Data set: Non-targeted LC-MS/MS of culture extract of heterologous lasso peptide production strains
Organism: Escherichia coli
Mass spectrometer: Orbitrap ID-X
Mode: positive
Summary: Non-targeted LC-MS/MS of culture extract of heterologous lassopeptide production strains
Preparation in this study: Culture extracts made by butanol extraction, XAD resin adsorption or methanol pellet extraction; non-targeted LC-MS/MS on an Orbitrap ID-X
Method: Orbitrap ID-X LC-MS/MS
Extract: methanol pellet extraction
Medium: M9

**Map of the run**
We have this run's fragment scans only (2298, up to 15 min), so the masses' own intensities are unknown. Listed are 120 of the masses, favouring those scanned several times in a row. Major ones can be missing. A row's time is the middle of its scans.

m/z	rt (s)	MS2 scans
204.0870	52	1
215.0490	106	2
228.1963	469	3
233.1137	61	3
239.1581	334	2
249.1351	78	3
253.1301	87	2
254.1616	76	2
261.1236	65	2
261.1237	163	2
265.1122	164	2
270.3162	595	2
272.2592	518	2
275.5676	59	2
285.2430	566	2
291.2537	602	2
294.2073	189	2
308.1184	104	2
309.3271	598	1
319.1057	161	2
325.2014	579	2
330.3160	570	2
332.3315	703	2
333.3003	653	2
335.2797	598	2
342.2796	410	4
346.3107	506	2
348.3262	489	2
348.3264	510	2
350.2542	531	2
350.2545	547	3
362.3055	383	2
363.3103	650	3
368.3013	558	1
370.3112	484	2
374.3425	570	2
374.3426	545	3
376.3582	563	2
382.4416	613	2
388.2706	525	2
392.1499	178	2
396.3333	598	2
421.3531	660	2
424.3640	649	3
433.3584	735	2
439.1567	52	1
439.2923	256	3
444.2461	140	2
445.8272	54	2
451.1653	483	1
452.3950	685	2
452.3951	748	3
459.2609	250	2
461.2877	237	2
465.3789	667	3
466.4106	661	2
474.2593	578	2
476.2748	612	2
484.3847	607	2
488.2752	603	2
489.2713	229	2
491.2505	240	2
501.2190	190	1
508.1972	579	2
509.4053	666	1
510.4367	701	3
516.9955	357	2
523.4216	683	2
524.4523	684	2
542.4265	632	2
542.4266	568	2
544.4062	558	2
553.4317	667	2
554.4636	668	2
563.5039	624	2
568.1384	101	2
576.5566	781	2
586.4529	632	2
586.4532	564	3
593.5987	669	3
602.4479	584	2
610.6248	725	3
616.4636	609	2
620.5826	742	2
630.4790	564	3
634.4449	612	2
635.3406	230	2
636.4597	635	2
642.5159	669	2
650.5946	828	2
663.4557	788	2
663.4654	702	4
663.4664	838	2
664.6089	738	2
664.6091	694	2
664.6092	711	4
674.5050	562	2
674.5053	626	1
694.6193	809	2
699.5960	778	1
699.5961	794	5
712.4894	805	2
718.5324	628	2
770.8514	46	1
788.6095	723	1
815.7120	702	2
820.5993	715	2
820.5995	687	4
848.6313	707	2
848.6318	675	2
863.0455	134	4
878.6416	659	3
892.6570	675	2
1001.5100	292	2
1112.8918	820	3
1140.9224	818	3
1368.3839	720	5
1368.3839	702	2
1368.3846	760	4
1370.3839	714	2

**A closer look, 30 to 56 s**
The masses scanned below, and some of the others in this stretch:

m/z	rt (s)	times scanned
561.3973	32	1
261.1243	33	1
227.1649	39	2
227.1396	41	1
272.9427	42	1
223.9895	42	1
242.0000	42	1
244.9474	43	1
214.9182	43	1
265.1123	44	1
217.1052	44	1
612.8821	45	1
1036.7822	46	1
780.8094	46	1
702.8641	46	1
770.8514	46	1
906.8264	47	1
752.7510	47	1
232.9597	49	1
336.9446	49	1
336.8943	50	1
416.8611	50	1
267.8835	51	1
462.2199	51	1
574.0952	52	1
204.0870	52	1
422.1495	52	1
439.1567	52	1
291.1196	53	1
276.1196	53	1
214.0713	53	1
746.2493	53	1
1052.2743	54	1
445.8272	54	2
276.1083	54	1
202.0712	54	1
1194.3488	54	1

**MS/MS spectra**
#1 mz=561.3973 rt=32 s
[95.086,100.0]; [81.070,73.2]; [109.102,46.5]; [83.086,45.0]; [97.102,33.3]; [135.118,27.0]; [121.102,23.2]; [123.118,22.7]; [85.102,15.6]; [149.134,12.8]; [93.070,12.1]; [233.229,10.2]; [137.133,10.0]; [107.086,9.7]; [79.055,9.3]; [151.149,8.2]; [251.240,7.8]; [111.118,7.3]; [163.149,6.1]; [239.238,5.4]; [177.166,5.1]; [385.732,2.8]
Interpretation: By mass alone: 95.086 C7H11+, 93.070 C7H9+, 85.102 C6H13+, 83.086 C6H11+, 81.070 C6H9+, 79.055 C6H7+.

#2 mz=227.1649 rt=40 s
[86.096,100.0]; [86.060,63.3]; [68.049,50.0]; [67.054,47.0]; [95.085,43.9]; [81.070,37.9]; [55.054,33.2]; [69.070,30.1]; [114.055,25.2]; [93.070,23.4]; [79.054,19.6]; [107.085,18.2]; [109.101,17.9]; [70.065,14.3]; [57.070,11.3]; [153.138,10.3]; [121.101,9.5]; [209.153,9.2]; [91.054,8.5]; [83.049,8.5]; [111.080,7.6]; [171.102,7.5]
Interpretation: By mass alone: 171.102 C9H15O3+, 121.101 C9H13+, 111.080 C7H11O+, 109.101 C8H13+, 107.085 C8H11+, 95.085 C7H11+, 93.070 C7H9+, 83.049 C5H7O+, 81.070 C6H9+, 79.054 C6H7+, 69.070 C5H9+, 67.054 C5H7+, 57.070 C4H9+, 55.054 C4H7+.

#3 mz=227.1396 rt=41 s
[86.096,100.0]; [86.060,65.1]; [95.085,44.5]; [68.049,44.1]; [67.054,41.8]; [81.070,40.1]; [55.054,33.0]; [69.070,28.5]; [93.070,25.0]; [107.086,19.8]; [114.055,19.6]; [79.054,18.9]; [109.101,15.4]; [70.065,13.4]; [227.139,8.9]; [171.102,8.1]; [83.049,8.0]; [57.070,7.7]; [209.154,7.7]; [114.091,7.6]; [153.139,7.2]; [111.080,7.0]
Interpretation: Likely formula C11H18N2O3 ([M+H]+, ion C11H19N2O3+). Confidence 0.94. Likely class: Carboxylic acids and derivatives.
Structure candidates for C11H18N2O3 [M+H]+, most likely first: 7% cyclo(L-Leu-L-4-Hyp), CC(C)CC1NC(=O)C2CC(O)CN2C1=O; 6% CC(C)CC1NC(=O)C2C(O)CCN2C1=O; 5% CCC(C)C1NC(=O)C2CC(O)CN2C1=O; 5% CCC(C)C1NC(=O)C2C(O)CCN2C1=O; 77% not listed
Annotated peaks: 227.139: precursor; 171.102: C9H15O3+ (loss of C2H4N2); 153.139: C9H17N2+ (loss of C2H2O3); 114.091: C6H12NO+ (loss of C5H7NO2); 114.055: C5H8NO2+ (loss of C6H11NO); 111.080: C7H11O+ (loss of C4H8N2O2); 109.101: C8H13+ (loss of C3H6N2O3); 107.086: C8H11+ (loss of C3H8N2O3); 95.085: C7H11+ (loss of C4H8N2O3); 93.070: C7H9+ (loss of C4H10N2O3); 86.096: C5H12N+ (loss of C6H7NO3); 86.060: C4H8NO+ (loss of C7H11NO2); 83.049: C5H7O+ (loss of C6H12N2O2); 81.070: C6H9+ (loss of C5H10N2O3); 79.054: C6H7+ (loss of C5H12N2O3); 70.065: C4H8N+ (loss of C7H11NO3); 69.070: C5H9+ (loss of C6H10N2O3); 68.049: C4H6N+ (loss of C7H13NO3); 67.054: C5H7+ (loss of C6H12N2O3); 57.070: C4H9+ (loss of C7H10N2O3); 55.054: C4H7+ (loss of C7H12N2O3)

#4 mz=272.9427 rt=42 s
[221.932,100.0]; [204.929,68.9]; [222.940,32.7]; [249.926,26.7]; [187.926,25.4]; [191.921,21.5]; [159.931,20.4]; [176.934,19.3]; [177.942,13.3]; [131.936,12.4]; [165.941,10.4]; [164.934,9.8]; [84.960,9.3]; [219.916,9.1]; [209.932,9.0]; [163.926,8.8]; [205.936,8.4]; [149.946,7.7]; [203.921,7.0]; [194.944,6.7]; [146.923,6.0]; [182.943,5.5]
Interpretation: Likely inorganic or metal-containing ion. Confidence 0.80.

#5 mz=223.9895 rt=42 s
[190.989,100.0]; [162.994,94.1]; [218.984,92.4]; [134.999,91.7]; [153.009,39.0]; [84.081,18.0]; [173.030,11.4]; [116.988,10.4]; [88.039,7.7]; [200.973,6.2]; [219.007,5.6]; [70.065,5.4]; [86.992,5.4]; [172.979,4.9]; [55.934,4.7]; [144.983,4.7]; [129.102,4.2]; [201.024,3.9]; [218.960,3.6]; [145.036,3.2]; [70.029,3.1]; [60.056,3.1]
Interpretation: Unassigned.

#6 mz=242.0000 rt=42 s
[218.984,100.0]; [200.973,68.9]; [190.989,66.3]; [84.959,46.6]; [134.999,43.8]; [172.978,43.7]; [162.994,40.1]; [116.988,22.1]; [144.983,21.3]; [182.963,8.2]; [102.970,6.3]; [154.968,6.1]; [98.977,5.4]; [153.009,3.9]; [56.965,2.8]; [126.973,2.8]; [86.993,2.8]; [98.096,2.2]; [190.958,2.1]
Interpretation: Best ion formula, uncertain: C13H5ClNO2+. This ion alone may not settle the call.

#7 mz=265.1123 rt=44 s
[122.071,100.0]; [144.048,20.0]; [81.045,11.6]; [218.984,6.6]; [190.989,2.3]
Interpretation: The ion is C12H17N4OS+. Confidence 1.00.
Annotated peaks: 144.048: C6H10NOS+ (loss of C6H7N3); 122.071: C6H8N3+ (loss of C6H9NOS); 81.045: C4H5N2+ (loss of C8H12N2OS)

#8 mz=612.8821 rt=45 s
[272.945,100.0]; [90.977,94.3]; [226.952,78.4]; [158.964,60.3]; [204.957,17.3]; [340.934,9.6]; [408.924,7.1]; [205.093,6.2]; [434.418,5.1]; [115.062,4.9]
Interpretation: Likely inorganic or metal-containing ion. Confidence 0.80.

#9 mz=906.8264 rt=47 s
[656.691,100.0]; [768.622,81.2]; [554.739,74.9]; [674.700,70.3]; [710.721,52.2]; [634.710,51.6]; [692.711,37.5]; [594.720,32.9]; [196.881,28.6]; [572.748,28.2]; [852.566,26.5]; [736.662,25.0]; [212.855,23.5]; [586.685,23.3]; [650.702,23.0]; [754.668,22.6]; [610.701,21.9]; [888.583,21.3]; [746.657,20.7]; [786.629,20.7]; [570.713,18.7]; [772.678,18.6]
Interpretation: Likely salt cluster ion. A better scan would help confirm this. Confidence 0.88.

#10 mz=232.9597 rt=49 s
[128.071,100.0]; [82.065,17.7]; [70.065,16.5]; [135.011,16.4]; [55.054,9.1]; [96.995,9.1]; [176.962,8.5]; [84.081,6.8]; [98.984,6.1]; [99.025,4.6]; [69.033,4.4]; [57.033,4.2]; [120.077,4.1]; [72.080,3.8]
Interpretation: No confident match or formula.

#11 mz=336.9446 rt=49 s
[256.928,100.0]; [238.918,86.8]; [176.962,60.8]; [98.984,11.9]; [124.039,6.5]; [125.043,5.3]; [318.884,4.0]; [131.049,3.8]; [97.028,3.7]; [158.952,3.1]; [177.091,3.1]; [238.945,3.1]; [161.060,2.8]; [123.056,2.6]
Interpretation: Likely inorganic or metal-containing ion. Confidence 0.65.

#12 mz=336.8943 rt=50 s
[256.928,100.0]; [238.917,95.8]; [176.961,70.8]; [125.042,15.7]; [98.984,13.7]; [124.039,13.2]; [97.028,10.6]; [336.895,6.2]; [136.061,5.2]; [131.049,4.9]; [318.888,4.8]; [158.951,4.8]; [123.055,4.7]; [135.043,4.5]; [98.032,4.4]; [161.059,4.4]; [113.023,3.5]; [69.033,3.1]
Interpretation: Likely inorganic or metal-containing ion. Confidence 0.80.

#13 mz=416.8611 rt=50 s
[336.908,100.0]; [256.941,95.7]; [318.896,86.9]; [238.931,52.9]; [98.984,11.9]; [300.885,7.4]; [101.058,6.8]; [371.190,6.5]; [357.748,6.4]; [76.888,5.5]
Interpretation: Likely inorganic or metal-containing ion. Confidence 0.65.

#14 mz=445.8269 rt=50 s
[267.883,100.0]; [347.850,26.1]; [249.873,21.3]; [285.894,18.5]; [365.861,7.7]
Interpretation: Likely inorganic or metal-containing ion. Confidence 0.80.

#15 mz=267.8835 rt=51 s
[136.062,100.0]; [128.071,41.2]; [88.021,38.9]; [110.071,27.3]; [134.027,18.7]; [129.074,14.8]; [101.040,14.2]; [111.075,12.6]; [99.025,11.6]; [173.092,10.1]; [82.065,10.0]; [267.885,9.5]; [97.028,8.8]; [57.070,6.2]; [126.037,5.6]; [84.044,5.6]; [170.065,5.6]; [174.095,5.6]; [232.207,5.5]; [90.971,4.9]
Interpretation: By mass alone: 57.070 C4H9+.

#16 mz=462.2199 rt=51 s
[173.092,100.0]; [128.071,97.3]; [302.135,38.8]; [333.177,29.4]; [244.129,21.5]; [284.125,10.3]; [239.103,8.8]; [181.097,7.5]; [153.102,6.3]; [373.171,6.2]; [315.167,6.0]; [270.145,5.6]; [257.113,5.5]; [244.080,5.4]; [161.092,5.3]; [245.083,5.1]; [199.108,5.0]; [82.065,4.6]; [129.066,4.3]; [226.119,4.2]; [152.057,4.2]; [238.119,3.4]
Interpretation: Likely formula C18H31N5O9 ([M+H]+, ion C18H32N5O9+). Confidence 1.00.
Structure candidates for C18H31N5O9 [M+H]+, most likely first: 9% CC(NC(=O)C(C)NC(=O)C(CCCC(N)C(=O)O)NC(=O)CCC(N)C(=O)O)C(=O)O (in silico); 5% Ala-gamma-Glu-meso-Dap-Ala, CC(N)C(=O)NC(CCC(=O)NC(CCCC(N)C(=O)O)C(=O)NC(C)C(=O)O)C(=O)O; 86% not listed
Annotated peaks: 373.171: C15H25N4O7+ (loss of C3H7NO2); 333.177: C13H25N4O6+ (loss of C5H7NO3); 315.167: C13H23N4O5+ (loss of C5H9NO4); 302.135: C12H20N3O6+ (loss of C6H12N2O3); 284.125: C12H18N3O5+ (loss of C6H14N2O4); 270.145: C12H20N3O4+ (loss of C6H12N2O5); 257.113: C11H17N2O5+; 244.129: C10H18N3O4+; 239.103: C11H15N2O4+; 226.119: C10H16N3O3+; 199.108: C9H15N2O3+; 181.097: C9H13N2O2+; 173.092: C7H13N2O3+; 161.092: C6H13N2O3+; 153.102: C8H13N2O+; 152.057: C5H6N5O+; 129.066: C5H9N2O2+; 128.071: C6H10NO2+; 82.065: C5H8N+

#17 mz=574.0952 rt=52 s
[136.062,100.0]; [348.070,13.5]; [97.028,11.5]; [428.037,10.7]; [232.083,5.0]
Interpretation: Likely formula C16H25N5O14P2 ([M+H]+, ion C16H26N5O14P2+). Confidence 1.00.
Structure candidates for C16H25N5O14P2 [M+H]+, most likely first: 17% CC1OC(OP(=O)(O)OP(=O)(O)OCC2OC(n3cnc4c(N)ncnc43)C(O)C2O)C(O)C(O)C1O; 4% CC(OP(=O)(OCC1OC(n2cnc3c(N)ncnc32)C(O)C1O)OP(=O)(O)O)C(O)C(O)C(O)C=O; 79% not listed
Annotated peaks: 428.037: C10H16N5O10P2+ (loss of C6H10O4); 348.070: C10H15N5O7P+; 232.083: C10H10N5O2+; 136.062: C5H6N5+; 97.028: C5H5O2+

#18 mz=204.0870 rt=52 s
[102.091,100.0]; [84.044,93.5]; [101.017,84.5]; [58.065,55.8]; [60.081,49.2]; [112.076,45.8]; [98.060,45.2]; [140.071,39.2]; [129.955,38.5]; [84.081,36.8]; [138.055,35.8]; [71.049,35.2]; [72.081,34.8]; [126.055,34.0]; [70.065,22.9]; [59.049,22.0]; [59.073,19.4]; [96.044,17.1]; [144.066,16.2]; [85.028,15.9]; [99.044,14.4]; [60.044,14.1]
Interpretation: The ion is C8H14NO5+. Confidence 0.98.
Structure candidates, most likely first: 7% CC1=NC2C(O1)OC(CO)C(O)C2O as [M+H]+; 3% N-acetylglucosamine, CC(=O)NC1C(O)OC(CO)C(O)C1O as [M+H-H2O]+; 3% CC(=O)NC1C2OCC(O2)C(O)C1O as [M+H]+; 87% not listed
Annotated peaks: 144.066: C6H10NO3+ (loss of C2H4O2); 140.071: C7H10NO2+ (loss of CH2O2 + H2O); 138.055: C7H8NO2+; 126.055: C6H8NO2+ (loss of C2H6O3); 112.076: C6H10NO+ (loss of C2H4O4); 102.091: C5H12NO+ (loss of C3H2O4); 99.044: C5H7O2+ (loss of C3H7NO3); 98.060: C5H8NO+ (loss of C3H6O4); 96.044: C5H6NO+ (loss of C3H8O4); 85.028: C4H5O2+ (loss of C4H9NO3); 84.081: C5H10N+ (loss of C3H4O5); 84.044: C4H6NO+ (loss of C4H8O4); 72.081: C4H10N+ (loss of C4H4O5); 71.049: C4H7O+ (loss of C4H7NO4); 70.065: C4H8N+ (loss of C4H6O5); 60.081: C3H10N+ (loss of C5H4O5); 60.044: C2H6NO+ (loss of C6H8O4); 59.049: C3H7O+ (loss of C5H7NO4); 58.065: C3H8N+ (loss of C5H6O5)

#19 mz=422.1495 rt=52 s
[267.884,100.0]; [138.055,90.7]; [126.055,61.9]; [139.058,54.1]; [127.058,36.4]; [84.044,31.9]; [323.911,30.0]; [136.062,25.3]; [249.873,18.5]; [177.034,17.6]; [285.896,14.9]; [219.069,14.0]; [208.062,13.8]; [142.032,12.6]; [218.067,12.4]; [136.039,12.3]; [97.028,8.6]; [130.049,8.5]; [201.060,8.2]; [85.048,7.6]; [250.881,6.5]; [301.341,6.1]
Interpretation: Neutral losses: C8H13NO5 to 219.069. By mass alone: 138.055 C7H8NO2+, 136.062 C5H6N5+, 130.049 C5H8NO3+, 126.055 C6H8NO2+, 97.028 C5H5O2+, 84.044 C4H6NO+. Often a marker: 136.062 (protonated adenine), 84.044 (glutamate or glutamine fragment); isomers are possible.

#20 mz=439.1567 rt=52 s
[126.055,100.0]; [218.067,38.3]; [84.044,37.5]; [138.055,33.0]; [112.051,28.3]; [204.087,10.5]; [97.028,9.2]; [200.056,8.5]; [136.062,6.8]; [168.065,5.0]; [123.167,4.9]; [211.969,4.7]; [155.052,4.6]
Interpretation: Likely formula C16H26N2O12 ([M+H]+, ion C16H27N2O12+). Confidence 0.96.
Annotated peaks: 218.067: C8H12NO6+; 204.087: C8H14NO5+; 200.056: C8H10NO5+; 168.065: C8H10NO3+; 138.055: C7H8NO2+; 126.055: C6H8NO2+; 97.028: C5H5O2+; 84.044: C4H6NO+

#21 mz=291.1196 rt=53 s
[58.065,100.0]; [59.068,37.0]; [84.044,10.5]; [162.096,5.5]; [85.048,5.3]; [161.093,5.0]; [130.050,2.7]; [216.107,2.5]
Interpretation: Best ion formula, uncertain: C11H19N2O7+. A better scan would help confirm this. Confidence 0.68.
Annotated peaks: 161.093: C6H13N2O3+ (loss of C5H6O4); 84.044: C4H6NO+; 58.065: C3H8N+

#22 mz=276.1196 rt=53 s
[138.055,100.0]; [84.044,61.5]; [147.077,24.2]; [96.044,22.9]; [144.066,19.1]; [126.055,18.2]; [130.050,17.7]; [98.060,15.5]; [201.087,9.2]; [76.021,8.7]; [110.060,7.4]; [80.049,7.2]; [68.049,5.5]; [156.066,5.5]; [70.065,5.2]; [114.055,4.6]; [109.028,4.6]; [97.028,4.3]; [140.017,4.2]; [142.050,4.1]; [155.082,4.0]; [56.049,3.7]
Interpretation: Best ion formula, uncertain: C10H18N3O6+. Confidence 0.63.
Annotated peaks: 201.087: C8H13N2O4+ (loss of C2H5NO2); 156.066: C7H10NO3+ (loss of C3H8N2O3); 147.077: C5H11N2O3+ (loss of C5H7NO3); 144.066: C6H10NO3+ (loss of C4H8N2O3); 142.050: C6H8NO3+ (loss of C4H10N2O3); 138.055: C7H8NO2+ (loss of C3H10N2O4); 130.050: C5H8NO3+ (loss of C5H10N2O3); 126.055: C6H8NO2+ (loss of C4H10N2O4); 114.055: C5H8NO2+ (loss of C5H10N2O4); 110.060: C6H8NO+ (loss of C4H10N2O5); 109.028: C6H5O2+ (loss of C4H13N3O4); 98.060: C5H8NO+ (loss of C5H10N2O5); 97.028: C5H5O2+ (loss of C5H13N3O4); 96.044: C5H6NO+ (loss of C5H12N2O5); 84.044: C4H6NO+ (loss of C6H12N2O5); 80.049: C5H6N+ (loss of C5H12N2O6); 70.065: C4H8N+; 68.049: C4H6N+

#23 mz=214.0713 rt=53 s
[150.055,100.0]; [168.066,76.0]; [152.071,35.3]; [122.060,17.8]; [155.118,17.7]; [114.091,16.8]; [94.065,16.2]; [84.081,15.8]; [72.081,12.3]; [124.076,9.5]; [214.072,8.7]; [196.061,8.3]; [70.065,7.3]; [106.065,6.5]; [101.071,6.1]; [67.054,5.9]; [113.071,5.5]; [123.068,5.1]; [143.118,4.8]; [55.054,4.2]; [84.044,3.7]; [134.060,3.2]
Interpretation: Likely formula C9H11NO5 ([M+H]+, ion C9H12NO5+). Confidence 0.94.
Structure candidates for C9H11NO5 [M+H]+, most likely first: 9% Cc1ncc(CO)c(C(O)C(=O)O)c1O; 8% 2-[3-hydroxy-4,5-bis(hydroxymethyl)-2-pyridinyl]acetic acid, O=C(O)Cc1ncc(CO)c(CO)c1O; 83% not listed
Annotated peaks: 214.072: precursor; 196.061: C9H10NO4+ (loss of H2O); 168.066: C8H10NO3+ (loss of CH2O2); 152.071: C8H10NO2+ (loss of CH2O3); 150.055: C8H8NO2+ (loss of CH2O2 + H2O); 124.076: C7H10NO+ (loss of C2H2O4); 122.060: C7H8NO+ (loss of C2H4O4); 114.091: C6H12NO+ (loss of C3O4); 106.065: C7H8N+ (loss of C2H4O5); 94.065: C6H8N+ (loss of C3H4O5); 84.081: C5H10N+ (loss of C4H2O5); 70.065: C4H8N+ (loss of C5H4O5); 67.054: C5H7+ (loss of C4H5NO5); 55.054: C4H7+ (loss of C5H5NO5)

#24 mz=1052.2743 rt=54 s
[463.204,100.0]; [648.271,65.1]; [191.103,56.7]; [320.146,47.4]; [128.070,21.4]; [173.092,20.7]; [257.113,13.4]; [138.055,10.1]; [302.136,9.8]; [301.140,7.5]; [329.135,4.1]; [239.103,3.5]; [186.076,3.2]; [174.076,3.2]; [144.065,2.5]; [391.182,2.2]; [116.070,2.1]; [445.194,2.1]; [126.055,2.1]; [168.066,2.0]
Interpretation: Tentatively CC(=O)NC1C(OP(=O)(O)OP(=O)(O)OCC2OC(n3ccc(O)nc3=O)C(O)C2O)OC(CO)C(O)C1OC(C)C(=O)NC(C)C(=O)NC(CCC(=O)NC(CCCC(N)C(=O)O)C(=O)O)C(=O)O or a related isomer (C35H55N7O26P2, [M+H]+). Confidence 0.52.
Structure candidates for C35H55N7O26P2 [M+H]+, most likely first: 40% CC(=O)NC1C(OP(=O)(O)OP(=O)(O)OCC2OC(n3ccc(O)nc3=O)C(O)C2O)OC(CO)C(O)C1OC(C)C(=O)NC(C)C(=O)NC(CCC(=O)NC(CCCC(N)C(=O)O)C(=O)O)C(=O)O; 60% not listed
Annotated peaks: 191.103: C7H15N2O4+; 173.092: C7H13N2O3+; 138.055: C7H8NO2+; 128.070: C6H10NO2+

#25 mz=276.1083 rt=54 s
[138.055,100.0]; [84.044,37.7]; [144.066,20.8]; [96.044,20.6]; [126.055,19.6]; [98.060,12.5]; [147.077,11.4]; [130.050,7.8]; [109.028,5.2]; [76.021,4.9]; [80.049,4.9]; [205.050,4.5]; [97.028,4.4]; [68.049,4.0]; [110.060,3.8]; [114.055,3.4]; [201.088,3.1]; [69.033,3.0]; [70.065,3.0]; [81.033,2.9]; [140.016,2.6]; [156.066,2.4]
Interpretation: The ion is C11H18NO7+. Confidence 1.00.
Annotated peaks: 205.050: C11H9O4+; 144.066: C6H10NO3+ (loss of C5H8O4); 138.055: C7H8NO2+ (loss of C4H10O5); 130.050: C5H8NO3+ (loss of C6H10O4); 126.055: C6H8NO2+ (loss of C5H10O5); 109.028: C6H5O2+ (loss of C5H13NO5); 98.060: C5H8NO+ (loss of C6H10O6); 97.028: C5H5O2+ (loss of C6H13NO5); 96.044: C5H6NO+ (loss of C6H12O6); 84.044: C4H6NO+ (loss of C7H12O6); 80.049: C5H6N+ (loss of C6H12O7); 68.049: C4H6N+

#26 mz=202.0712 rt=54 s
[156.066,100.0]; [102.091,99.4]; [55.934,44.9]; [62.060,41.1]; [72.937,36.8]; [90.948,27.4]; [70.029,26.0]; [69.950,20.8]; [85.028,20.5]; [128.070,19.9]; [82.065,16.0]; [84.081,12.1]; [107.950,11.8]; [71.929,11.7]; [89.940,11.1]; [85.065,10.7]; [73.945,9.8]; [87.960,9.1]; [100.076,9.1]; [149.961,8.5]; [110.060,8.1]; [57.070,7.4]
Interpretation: The ion is C8H12NO5+. Confidence 0.98.
Annotated peaks: 156.066: C7H10NO3+ (loss of CH2O2); 128.070: C6H10NO2+ (loss of C2H2O3); 110.060: C6H8NO+ (loss of C2H4O4); 102.091: C5H12NO+ (loss of C3O4); 100.076: C5H10NO+ (loss of C3H2O4); 85.065: C5H9O+ (loss of C3H3NO4); 85.028: C4H5O2+ (loss of C4H7NO3); 84.081: C5H10N+ (loss of C3H2O5); 82.065: C5H8N+ (loss of C3H4O5); 70.029: C3H4NO+ (loss of C5H8O4); 62.060: C2H8NO+ (loss of C6H4O4); 57.070: C4H9+ (loss of C4H3NO5)

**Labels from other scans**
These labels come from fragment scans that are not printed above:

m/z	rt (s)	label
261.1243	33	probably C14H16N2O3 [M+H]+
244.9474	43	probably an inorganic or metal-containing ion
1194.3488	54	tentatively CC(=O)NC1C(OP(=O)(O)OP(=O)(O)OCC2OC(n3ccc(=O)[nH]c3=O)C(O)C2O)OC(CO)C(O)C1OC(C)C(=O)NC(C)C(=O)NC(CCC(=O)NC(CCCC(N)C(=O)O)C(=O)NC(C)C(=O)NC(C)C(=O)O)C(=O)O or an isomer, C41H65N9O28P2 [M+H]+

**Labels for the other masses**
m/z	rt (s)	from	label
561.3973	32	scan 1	no label
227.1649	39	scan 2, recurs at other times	no label (perhaps background, or a peak's tail)
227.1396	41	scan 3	probably C11H18N2O3 [M+H]+
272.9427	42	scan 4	probably an inorganic or metal-containing ion
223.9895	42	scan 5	no label
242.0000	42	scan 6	tentatively C13H5ClNO2+
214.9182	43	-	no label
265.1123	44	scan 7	C12H17N4OS+
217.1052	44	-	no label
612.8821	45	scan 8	probably an inorganic or metal-containing ion
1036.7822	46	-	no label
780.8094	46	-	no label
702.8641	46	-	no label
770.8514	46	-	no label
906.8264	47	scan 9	probably a salt cluster ion
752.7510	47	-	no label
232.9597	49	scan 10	no label
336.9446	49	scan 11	probably an inorganic or metal-containing ion
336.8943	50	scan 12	probably an inorganic or metal-containing ion
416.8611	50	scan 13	probably an inorganic or metal-containing ion
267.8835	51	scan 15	no label
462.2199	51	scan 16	probably C18H31N5O9 [M+H]+
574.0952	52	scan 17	probably C16H25N5O14P2 [M+H]+
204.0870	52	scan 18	C8H14NO5+
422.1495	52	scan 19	no label
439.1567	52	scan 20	probably C16H26N2O12 [M+H]+
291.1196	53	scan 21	tentatively C11H19N2O7+
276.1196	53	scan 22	tentatively C10H18N3O6+
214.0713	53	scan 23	probably C9H11NO5 [M+H]+
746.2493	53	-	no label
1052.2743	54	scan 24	tentatively CC(=O)NC1C(OP(=O)(O)OP(=O)(O)OCC2OC(n3ccc(O)nc3=O)C(O)C2O)OC(CO)C(O)C1OC(C)C(=O)NC(C)C(=O)NC(CCC(=O)NC(CCCC(N)C(=O)O)C(=O)O)C(=O)O or an isomer, C35H55N7O26P2 [M+H]+
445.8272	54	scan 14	probably an inorganic or metal-containing ion
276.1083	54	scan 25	C11H18NO7+
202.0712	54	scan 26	C8H12NO5+